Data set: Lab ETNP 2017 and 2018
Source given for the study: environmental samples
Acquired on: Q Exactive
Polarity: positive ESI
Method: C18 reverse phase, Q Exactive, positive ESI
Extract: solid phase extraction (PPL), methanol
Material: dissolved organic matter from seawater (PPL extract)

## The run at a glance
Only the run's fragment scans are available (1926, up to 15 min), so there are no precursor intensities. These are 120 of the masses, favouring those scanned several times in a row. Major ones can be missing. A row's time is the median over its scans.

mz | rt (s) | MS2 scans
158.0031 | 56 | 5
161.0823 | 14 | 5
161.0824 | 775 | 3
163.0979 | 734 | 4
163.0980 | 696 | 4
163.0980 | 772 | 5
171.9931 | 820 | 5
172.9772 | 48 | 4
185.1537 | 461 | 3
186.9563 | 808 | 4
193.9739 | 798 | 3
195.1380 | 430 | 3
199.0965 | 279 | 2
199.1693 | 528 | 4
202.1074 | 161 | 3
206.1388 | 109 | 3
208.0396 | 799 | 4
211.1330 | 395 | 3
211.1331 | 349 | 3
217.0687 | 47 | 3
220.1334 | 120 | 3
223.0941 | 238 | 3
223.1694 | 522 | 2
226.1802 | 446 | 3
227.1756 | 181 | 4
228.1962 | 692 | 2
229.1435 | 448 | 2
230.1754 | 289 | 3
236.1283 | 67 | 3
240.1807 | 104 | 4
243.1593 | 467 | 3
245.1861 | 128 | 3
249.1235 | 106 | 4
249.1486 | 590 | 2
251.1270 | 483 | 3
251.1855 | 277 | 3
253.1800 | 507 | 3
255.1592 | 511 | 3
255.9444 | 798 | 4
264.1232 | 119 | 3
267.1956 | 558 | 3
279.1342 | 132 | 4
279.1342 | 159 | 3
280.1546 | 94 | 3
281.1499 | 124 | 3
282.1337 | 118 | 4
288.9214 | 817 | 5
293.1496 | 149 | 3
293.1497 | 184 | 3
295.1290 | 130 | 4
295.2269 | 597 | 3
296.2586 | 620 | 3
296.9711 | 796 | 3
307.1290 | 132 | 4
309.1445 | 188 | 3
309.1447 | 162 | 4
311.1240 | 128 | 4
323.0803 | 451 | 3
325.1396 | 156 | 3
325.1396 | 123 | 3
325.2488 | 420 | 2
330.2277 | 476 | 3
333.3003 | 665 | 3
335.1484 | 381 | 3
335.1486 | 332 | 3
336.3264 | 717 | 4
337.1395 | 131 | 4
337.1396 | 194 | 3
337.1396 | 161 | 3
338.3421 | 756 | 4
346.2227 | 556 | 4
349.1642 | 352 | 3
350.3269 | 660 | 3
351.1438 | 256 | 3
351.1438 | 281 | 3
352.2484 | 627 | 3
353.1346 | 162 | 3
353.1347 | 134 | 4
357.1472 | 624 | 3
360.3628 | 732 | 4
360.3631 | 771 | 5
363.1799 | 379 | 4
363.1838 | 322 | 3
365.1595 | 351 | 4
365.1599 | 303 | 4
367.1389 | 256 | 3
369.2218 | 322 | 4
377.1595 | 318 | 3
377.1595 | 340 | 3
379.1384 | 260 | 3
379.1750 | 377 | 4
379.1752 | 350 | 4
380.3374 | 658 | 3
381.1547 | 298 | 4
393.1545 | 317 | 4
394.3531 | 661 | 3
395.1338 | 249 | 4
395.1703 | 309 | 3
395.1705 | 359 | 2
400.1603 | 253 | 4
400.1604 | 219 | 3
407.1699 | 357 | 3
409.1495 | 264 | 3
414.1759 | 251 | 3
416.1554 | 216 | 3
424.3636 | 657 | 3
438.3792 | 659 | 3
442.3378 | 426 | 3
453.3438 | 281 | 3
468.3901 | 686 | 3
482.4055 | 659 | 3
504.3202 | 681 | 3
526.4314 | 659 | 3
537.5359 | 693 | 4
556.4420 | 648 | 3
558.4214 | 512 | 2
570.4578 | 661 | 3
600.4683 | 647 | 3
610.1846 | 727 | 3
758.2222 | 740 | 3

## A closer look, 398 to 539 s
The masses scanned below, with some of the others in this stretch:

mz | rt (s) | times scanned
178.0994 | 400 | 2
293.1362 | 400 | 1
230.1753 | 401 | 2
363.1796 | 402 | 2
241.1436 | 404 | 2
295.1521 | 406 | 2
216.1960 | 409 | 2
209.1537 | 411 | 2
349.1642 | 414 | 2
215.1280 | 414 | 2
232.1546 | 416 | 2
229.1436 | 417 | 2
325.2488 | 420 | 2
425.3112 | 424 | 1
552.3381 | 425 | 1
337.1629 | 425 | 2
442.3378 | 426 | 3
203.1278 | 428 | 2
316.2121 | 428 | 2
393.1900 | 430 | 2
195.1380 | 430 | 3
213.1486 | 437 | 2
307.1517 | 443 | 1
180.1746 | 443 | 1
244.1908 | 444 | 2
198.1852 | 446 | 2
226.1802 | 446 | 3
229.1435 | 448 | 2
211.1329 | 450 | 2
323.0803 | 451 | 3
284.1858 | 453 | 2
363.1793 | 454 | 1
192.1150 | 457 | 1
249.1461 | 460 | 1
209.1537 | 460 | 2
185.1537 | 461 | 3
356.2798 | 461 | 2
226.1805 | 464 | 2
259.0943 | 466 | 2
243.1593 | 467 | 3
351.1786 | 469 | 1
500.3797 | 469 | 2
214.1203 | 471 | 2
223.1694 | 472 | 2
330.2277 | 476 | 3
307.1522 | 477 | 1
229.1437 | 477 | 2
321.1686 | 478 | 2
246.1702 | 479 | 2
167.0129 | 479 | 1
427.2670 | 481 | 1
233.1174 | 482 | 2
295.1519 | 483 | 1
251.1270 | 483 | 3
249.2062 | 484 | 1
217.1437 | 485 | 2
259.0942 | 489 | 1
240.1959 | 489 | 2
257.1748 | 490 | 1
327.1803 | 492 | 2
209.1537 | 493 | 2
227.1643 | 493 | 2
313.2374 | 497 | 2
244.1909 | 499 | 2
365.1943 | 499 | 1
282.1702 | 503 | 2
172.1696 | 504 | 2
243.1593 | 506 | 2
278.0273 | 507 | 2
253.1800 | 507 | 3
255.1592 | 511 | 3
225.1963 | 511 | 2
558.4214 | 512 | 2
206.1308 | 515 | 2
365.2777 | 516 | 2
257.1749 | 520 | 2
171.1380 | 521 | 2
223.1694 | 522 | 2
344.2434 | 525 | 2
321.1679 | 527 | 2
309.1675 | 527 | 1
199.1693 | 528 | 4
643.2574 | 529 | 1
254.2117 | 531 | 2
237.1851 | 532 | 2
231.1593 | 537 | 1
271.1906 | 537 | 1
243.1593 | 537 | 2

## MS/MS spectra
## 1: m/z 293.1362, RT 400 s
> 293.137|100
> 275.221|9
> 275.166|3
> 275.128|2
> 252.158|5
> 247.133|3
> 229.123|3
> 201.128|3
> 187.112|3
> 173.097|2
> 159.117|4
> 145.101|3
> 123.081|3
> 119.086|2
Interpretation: Tentative composition C14H22NaO5+. This scan alone may not settle the call.

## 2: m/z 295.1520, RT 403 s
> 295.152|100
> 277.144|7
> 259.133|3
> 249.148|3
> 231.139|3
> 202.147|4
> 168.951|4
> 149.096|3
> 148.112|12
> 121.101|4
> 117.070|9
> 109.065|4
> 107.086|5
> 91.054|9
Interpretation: Tentative composition C14H24NaO5+. This ion alone may not settle the call.

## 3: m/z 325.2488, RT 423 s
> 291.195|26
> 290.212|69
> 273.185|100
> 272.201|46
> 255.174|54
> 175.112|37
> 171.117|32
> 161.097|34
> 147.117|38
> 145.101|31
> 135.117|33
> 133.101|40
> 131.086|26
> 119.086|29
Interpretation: Mass differences fit H2O + NH3 to 290.212. Tentative composition C18H33N2O3+. This spectrum alone may not be enough to confirm it.

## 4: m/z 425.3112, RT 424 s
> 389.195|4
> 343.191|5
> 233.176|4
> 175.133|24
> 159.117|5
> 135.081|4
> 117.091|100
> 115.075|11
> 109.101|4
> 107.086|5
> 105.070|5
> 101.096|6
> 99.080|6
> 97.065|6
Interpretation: Fragment formulas: 175.133 C9H19O3+, 117.091 C6H13O2+, 115.075 C6H11O2+, 101.096 C6H13O+, 99.080 C6H11O+, 97.065 C6H9O+. Likely PPG (7), CC(O)COC(C)COC(C)COC(C)COC(C)COC(C)COC(C)CO or a close isomer (C21H44O8, [M+H]+). Likely class: Organooxygen compounds.
Ranked candidates for C21H44O8 [M+H]+: PPG (7), CC(O)COC(C)COC(C)COC(C)COC(C)COC(C)COC(C)CO 29%; CC(O)COCC(C)OCC(C)OCC(C)OCC(C)OCC(C)OCC(C)O 5%; OCCCOCCCOCCCOCCCOCCCOCCCOCCCO 4%; something else 62%

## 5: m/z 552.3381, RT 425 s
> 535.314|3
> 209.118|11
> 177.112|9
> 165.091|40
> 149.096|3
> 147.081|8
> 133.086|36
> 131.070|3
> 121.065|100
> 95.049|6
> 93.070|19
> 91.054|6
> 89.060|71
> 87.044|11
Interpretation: Fragment formulas: 165.091 C10H13O2+, 133.086 C6H13O3+, 121.065 C8H9O+, 89.060 C4H9O2+. Likely OCCOCCOCCOCCOCCOCCOCCOCCOCCOCCOc1ccccc1 (C26H46O11, [M+NH4]+). Likely class: Phenol ethers.
Ranked candidates for C26H46O11 [M+NH4]+: OCCOCCOCCOCCOCCOCCOCCOCCOCCOCCOc1ccccc1 74%; something else 26%

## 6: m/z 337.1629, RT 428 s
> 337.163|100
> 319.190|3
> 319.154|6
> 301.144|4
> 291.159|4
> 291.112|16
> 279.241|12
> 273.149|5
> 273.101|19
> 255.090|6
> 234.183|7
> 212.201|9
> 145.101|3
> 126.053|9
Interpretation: Small ions: 145.101 C11H13+. Formula: undetermined. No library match.

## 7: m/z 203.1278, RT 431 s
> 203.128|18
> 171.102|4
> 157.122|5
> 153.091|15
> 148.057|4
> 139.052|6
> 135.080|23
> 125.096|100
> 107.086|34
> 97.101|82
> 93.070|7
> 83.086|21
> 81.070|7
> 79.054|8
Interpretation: Assigned ions: 135.080 C9H11O+, 125.096 C8H13O+, 107.086 C8H11+, 97.101 C7H13+. Tentatively COC(=O)CCCCCCCC(=O)O or a related isomer (C10H18O4, [M+H]+).
Ranked candidates for C10H18O4 [M+H]+: COC(=O)CCCCCCCC(=O)O 38%; Sebacic acid, O=C(O)CCCCCCCCC(=O)O 9%; something else 53%

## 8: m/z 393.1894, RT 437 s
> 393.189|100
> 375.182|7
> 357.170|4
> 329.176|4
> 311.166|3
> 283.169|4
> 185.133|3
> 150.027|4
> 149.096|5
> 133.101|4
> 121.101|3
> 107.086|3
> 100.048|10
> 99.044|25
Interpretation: Small ions: 149.096 C10H13O+, 133.101 C10H13+, 121.101 C9H13+, 107.086 C8H11+, 99.044 C5H7O2+. Formula: undetermined. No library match.

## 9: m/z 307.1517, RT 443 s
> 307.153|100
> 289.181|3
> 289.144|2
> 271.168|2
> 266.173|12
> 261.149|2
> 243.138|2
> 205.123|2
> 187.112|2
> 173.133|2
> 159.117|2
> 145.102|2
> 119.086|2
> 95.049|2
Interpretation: Ion C15H24NaO5+, likely [M+Na]+ of C15H24O5; structure open. This scan alone may not settle the call.

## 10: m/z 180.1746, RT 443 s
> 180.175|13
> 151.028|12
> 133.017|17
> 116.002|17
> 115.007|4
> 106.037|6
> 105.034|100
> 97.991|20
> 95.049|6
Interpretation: Composition C12H22N+; not identified further. This scan alone may not settle the call. Much of the strong signal is not assigned to this ion.

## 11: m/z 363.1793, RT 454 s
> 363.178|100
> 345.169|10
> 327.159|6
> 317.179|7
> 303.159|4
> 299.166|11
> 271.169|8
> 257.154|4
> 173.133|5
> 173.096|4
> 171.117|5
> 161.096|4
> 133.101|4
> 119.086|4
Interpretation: Mass differences fit H2O to 345.169, 2 H2O to 327.159, C2H4O2 to 303.159. Peaks explained: 345.169 C20H25O5+, 327.159 C20H23O4+, 303.159 C18H23O4+, 271.169 C18H23O2+, 173.133 C13H17+, 171.117 C13H15+. Ion C20H27O6+, likely [M+H]+ of C20H26O6; structure open.

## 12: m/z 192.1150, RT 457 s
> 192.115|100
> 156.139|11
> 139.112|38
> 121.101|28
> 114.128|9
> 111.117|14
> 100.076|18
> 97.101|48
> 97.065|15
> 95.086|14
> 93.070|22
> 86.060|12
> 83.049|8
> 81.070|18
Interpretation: Mass differences fit HCl to 156.139. Peaks explained: 97.101 C7H13+, 93.070 C7H9+, 81.070 C6H9+. Ion C9H19ClNO+, likely [M+H]+ of C9H18ClNO; structure open.
Ranked candidates for C9H18ClNO [M+H]+: 9-chlorononanamide, NC(=O)CCCCCCCCCl 44%; something else 56%

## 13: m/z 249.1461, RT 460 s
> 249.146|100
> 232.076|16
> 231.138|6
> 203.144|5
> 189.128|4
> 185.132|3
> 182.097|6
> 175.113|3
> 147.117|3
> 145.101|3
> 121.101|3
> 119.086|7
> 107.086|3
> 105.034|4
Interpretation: Ion C13H22NaO3+, likely [M+Na]+ of C13H22O3; structure open. This ion alone may not settle the call.

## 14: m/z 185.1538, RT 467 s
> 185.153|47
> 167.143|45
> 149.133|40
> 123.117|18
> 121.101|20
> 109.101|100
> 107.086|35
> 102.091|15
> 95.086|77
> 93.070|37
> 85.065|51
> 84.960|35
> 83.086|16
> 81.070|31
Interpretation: Mass differences fit H2O to 167.143, 2 H2O to 149.133. Ion C11H21O2+, likely [M+H]+ of C11H20O2; structure open.

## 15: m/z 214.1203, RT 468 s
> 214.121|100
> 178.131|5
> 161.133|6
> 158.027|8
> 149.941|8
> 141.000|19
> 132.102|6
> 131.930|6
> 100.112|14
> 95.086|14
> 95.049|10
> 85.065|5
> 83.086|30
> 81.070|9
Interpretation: Likely DEET, CCN(CC)C(=O)c1cccc(C)c1 (C12H17NO, [M+Na]+). Likely class: Benzene and substituted derivatives. This ion alone may not settle the call.

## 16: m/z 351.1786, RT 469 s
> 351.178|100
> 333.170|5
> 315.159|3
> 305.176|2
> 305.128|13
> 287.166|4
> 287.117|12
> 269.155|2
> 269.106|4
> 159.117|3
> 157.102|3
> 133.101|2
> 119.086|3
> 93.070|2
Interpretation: Tentative composition C17H28NaO6+. This ion alone may not settle the call.

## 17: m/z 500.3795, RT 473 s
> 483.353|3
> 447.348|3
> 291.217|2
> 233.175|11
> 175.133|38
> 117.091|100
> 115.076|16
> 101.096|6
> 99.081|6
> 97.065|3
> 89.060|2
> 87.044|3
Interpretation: Fragment formulas: 233.175 C12H25O4+, 175.133 C9H19O3+, 117.091 C6H13O2+, 115.076 C6H11O2+. Likely PPG (8), CC(O)COC(C)COC(C)COC(C)COC(C)COC(C)COC(C)COC(C)CO (C24H50O9, [M+NH4]+). Likely class: Organooxygen compounds.
Ranked candidates for C24H50O9 [M+NH4]+: PPG (8), CC(O)COC(C)COC(C)COC(C)COC(C)COC(C)COC(C)COC(C)CO 77%; OCCCOCCCOCCCOCCCOCCCOCCCOCCCOCCCO 5%; CC(O)COC(C)COC(C)COC(C)COCC(C)OCC(C)OCC(C)OCC(C)O 4%; something else 14%

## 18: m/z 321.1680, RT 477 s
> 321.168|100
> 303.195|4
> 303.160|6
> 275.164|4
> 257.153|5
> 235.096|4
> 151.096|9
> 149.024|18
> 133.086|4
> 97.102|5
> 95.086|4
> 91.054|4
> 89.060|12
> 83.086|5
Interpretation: Small ions: 151.096 C6H15O4+, 97.102 C7H13+, 95.086 C7H11+, 89.060 C4H9O2+, 83.086 C6H11+. Formula: undetermined. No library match.

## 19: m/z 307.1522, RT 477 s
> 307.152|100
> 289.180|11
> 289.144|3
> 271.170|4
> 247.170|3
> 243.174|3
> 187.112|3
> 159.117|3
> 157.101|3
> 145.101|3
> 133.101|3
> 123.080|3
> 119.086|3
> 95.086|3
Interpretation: Tentative composition C15H24NaO5+. This scan alone may not settle the call.

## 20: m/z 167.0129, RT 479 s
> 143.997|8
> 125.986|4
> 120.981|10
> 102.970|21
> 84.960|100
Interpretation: Likely inorganic or metal-containing ion.

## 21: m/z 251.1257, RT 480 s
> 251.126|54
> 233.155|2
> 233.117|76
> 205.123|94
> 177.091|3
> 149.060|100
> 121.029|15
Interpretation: Tentative composition C12H20NaO4+. This scan alone may not settle the call.

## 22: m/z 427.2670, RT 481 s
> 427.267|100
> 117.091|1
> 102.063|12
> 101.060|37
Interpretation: Ion C21H40NaO7+, likely [M+Na]+ of C21H40O7; structure open. Likely class: Fatty Acyls. This ion alone may not settle the call.

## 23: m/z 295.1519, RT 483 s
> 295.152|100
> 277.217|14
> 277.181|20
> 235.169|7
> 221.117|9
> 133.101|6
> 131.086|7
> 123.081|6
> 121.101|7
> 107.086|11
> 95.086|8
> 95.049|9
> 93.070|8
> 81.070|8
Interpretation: Composition C14H24NaO5+; not identified further. This ion alone may not settle the call.

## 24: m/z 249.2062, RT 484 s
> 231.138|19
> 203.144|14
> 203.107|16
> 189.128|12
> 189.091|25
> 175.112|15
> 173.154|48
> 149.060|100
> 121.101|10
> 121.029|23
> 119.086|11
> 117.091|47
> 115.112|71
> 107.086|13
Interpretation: Assigned product ions: 173.154 C10H21O2+, 117.091 C6H13O2+, 115.112 C7H15O+, 107.086 C8H11+. Ion C13H29O4+, likely [M+H]+ of C13H28O4; structure open.

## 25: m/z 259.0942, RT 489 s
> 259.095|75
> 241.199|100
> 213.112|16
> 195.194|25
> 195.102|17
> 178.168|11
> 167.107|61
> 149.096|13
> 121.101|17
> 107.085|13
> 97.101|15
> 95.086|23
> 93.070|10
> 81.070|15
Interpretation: Ion C13H16NaO4+, likely [M+Na]+ of C13H16O4; structure open. This scan alone may not settle the call.

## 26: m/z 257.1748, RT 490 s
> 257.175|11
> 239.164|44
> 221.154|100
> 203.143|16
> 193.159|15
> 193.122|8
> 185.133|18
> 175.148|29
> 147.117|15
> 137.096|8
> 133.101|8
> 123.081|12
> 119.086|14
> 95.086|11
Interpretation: Mass differences fit H2O to 239.164, 2 H2O to 221.154, 3 H2O to 203.143, CH2O2 + H2O to 193.159. Fragments: 239.164 C14H23O3+, 221.154 C14H21O2+. Tentatively the lipid FA 14:2;O2 (C14H24O4, [M+H]+).

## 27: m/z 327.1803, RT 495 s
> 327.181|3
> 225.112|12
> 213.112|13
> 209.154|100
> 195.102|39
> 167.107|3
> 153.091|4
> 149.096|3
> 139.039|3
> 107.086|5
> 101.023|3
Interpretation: Assigned product ions: 209.154 C13H21O2+, 195.102 C11H15O3+. Ion C17H27O6+, likely [M+H]+ of C17H26O6; structure open.

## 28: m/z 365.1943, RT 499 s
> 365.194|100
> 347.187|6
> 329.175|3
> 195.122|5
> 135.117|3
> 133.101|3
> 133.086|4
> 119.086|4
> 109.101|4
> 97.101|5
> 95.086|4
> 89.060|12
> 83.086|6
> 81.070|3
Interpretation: Tentative composition C18H30NaO6+. This scan alone may not settle the call.

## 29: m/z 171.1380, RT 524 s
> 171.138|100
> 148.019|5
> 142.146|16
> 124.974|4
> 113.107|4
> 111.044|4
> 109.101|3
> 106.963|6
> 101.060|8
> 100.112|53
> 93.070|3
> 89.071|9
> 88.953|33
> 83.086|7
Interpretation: Fragment formulas: 109.101 C8H13+, 101.060 C5H9O2+, 83.086 C6H11+. Ion C10H19O2+, likely [M+H]+ of C10H18O2; structure open. Much of the strong signal is not assigned to this ion.

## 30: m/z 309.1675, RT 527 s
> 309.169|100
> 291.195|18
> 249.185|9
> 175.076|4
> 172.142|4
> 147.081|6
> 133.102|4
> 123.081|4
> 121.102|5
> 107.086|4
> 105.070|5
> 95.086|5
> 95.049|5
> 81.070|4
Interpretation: Assigned product ions: 147.081 C10H11O+, 133.102 C10H13+, 121.102 C9H13+, 105.070 C8H9+, 95.086 C7H11+, 95.049 C6H7O+. Ion C15H26NaO5+, likely [M+Na]+ of C15H26O5; structure open.

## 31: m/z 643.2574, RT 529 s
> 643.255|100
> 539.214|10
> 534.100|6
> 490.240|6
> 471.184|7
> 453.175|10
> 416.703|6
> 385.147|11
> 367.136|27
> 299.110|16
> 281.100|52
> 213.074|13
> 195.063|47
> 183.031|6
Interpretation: Fragments: 367.136 C16H24NaO8+, 299.110 C12H20NaO7+, 281.100 C12H18NaO6+, 195.063 C8H12NaO4+. Composition C28H44NaO15+; not identified further. Likely class: Carboxylic acids and derivatives.

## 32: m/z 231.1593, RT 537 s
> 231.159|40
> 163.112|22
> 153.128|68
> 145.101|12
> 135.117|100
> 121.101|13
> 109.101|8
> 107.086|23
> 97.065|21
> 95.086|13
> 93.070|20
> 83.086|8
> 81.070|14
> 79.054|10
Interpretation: Assigned ions: 163.112 C11H15O+, 153.128 C10H17O+, 135.117 C10H15+, 107.086 C8H11+. Tentatively 11-methoxy-11-oxoundecanoic acid, COC(=O)CCCCCCCCCC(=O)O or a related isomer (C12H22O4, [M+H]+).
Ranked candidates for C12H22O4 [M+H]+: 11-methoxy-11-oxoundecanoic acid, COC(=O)CCCCCCCCCC(=O)O 11%; Dodecanedioic acid, O=C(O)CCCCCCCCCCC(=O)O 11%; something else 78%

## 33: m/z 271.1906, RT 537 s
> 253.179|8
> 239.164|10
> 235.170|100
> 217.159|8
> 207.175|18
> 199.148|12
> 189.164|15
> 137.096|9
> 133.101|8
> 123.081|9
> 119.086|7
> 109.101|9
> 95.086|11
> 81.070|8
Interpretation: Mass differences fit 2 H2O to 235.170, CH2O2 + H2O to 207.175. Fragment formulas: 235.170 C15H23O2+, 207.175 C14H23O+. Ion C15H27O4+, likely [M+H]+ of C15H26O4; structure open. Likely class: Fatty Acyls.

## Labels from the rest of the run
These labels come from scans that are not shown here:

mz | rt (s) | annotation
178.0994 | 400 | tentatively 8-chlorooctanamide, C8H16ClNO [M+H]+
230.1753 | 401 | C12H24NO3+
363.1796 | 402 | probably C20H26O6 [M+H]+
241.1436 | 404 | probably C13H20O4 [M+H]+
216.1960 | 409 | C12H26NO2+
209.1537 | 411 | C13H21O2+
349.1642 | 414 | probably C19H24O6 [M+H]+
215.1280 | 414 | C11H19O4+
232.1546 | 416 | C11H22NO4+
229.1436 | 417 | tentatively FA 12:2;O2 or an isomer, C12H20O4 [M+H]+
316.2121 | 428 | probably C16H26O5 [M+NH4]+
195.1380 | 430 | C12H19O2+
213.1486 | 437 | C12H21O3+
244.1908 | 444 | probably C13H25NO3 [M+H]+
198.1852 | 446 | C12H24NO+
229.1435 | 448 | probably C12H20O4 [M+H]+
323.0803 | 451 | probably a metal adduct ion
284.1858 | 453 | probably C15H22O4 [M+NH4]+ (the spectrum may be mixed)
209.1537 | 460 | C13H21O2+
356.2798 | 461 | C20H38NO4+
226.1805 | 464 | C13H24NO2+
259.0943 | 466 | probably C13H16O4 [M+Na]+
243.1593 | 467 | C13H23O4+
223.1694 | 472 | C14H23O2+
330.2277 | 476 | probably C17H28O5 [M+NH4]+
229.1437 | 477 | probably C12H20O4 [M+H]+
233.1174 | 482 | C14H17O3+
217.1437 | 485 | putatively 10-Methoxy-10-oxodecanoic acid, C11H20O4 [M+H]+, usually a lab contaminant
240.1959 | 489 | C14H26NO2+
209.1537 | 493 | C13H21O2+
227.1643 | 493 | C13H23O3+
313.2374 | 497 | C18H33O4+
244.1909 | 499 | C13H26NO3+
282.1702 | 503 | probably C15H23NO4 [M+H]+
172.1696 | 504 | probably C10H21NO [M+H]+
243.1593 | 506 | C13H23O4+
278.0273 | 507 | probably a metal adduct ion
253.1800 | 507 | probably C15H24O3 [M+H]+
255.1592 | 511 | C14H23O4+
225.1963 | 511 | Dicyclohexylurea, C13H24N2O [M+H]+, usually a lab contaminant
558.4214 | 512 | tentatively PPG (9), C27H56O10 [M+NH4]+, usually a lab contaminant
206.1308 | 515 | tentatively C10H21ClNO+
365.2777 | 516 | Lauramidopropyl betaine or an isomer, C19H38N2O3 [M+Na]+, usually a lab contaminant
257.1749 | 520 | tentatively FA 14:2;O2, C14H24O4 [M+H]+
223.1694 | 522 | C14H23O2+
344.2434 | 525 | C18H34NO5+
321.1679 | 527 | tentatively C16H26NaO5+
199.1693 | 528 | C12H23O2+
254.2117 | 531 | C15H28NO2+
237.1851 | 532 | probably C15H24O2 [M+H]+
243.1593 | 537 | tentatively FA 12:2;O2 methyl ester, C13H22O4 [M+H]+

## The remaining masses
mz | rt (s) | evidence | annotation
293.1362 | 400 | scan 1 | tentatively C14H22NaO5+
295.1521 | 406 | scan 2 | tentatively C14H24NaO5+
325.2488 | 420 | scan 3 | tentatively C18H33N2O3+
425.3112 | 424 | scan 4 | likely PPG (7) or an isomer, C21H44O8 [M+H]+, usually a lab contaminant
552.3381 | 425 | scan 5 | likely OCCOCCOCCOCCOCCOCCOCCOCCOCCOCCOc1ccccc1, C26H46O11 [M+NH4]+, usually a lab contaminant
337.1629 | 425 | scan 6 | unassigned
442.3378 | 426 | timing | probably [M+NH4]+ of the molecule that gives 425.3112 (likely PPG (7) or an isomer), usually a lab contaminant
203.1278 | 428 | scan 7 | tentatively COC(=O)CCCCCCCC(=O)O or an isomer, C10H18O4 [M+H]+
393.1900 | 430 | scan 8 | unassigned
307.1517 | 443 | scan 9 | probably C15H24O5 [M+Na]+
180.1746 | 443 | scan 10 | probably C12H22N+ (the spectrum may be mixed)
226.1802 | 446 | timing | probably [M+H-H2O]+ of the molecule that gives 244.1908 (C13H25NO3)
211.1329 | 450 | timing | probably [M+H-H2O]+ of the molecule that gives 229.1435 (C12H20O4)
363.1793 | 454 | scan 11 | probably C20H26O6 [M+H]+
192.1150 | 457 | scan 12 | probably C9H18ClNO [M+H]+
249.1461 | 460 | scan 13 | probably C13H22O3 [M+Na]+
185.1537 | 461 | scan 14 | probably C11H20O2 [M+H]+
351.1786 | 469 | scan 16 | tentatively C17H28NaO6+
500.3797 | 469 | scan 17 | likely PPG (8), C24H50O9 [M+NH4]+, usually a lab contaminant
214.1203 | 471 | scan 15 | likely DEET, C12H17NO [M+Na]+
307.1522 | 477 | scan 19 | tentatively C15H24NaO5+
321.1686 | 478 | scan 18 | unassigned
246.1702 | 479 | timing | probably [M+NH4]+ of the molecule that gives 229.1437 (C12H20O4)
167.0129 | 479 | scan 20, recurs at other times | probably an inorganic or metal-containing ion (perhaps background, or a peak's tail)
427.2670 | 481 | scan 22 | probably C21H40O7 [M+Na]+
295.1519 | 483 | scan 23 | probably C14H24NaO5+
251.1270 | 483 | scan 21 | tentatively C12H20NaO4+
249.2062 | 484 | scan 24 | probably C13H28O4 [M+H]+
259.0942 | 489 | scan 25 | probably C13H16O4 [M+Na]+
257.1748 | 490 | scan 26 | tentatively FA 14:2;O2, C14H24O4 [M+H]+
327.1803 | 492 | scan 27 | probably C17H26O6 [M+H]+
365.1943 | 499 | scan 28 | tentatively C18H30NaO6+
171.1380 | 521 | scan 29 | probably C10H18O2 [M+H]+ (the spectrum may be mixed)
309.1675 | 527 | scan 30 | probably C15H26O5 [M+Na]+
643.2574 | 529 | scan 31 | C28H44NaO15+
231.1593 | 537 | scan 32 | tentatively 11-methoxy-11-oxoundecanoic acid or an isomer, C12H22O4 [M+H]+
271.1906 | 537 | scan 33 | probably C15H26O4 [M+H]+

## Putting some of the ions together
- At 424 s, 2 masses probably come from one molecule, likely PPG (7) or an isomer (C21H44O8), usually a lab contaminant: 425.3112 [M+H]+ and 442.3378 [M+NH4]+.
- At 444 s, 2 masses probably come from one molecule, C13H25NO3: 244.1908 [M+H]+ and 226.1802 [M+H-H2O]+.
- At 448 s, 2 masses probably come from one molecule, C12H20O4: 229.1435 [M+H]+ and 211.1329 [M+H-H2O]+.
- At 477 s, 2 masses probably come from one molecule, C12H20O4: 229.1437 [M+H]+ and 246.1702 [M+NH4]+.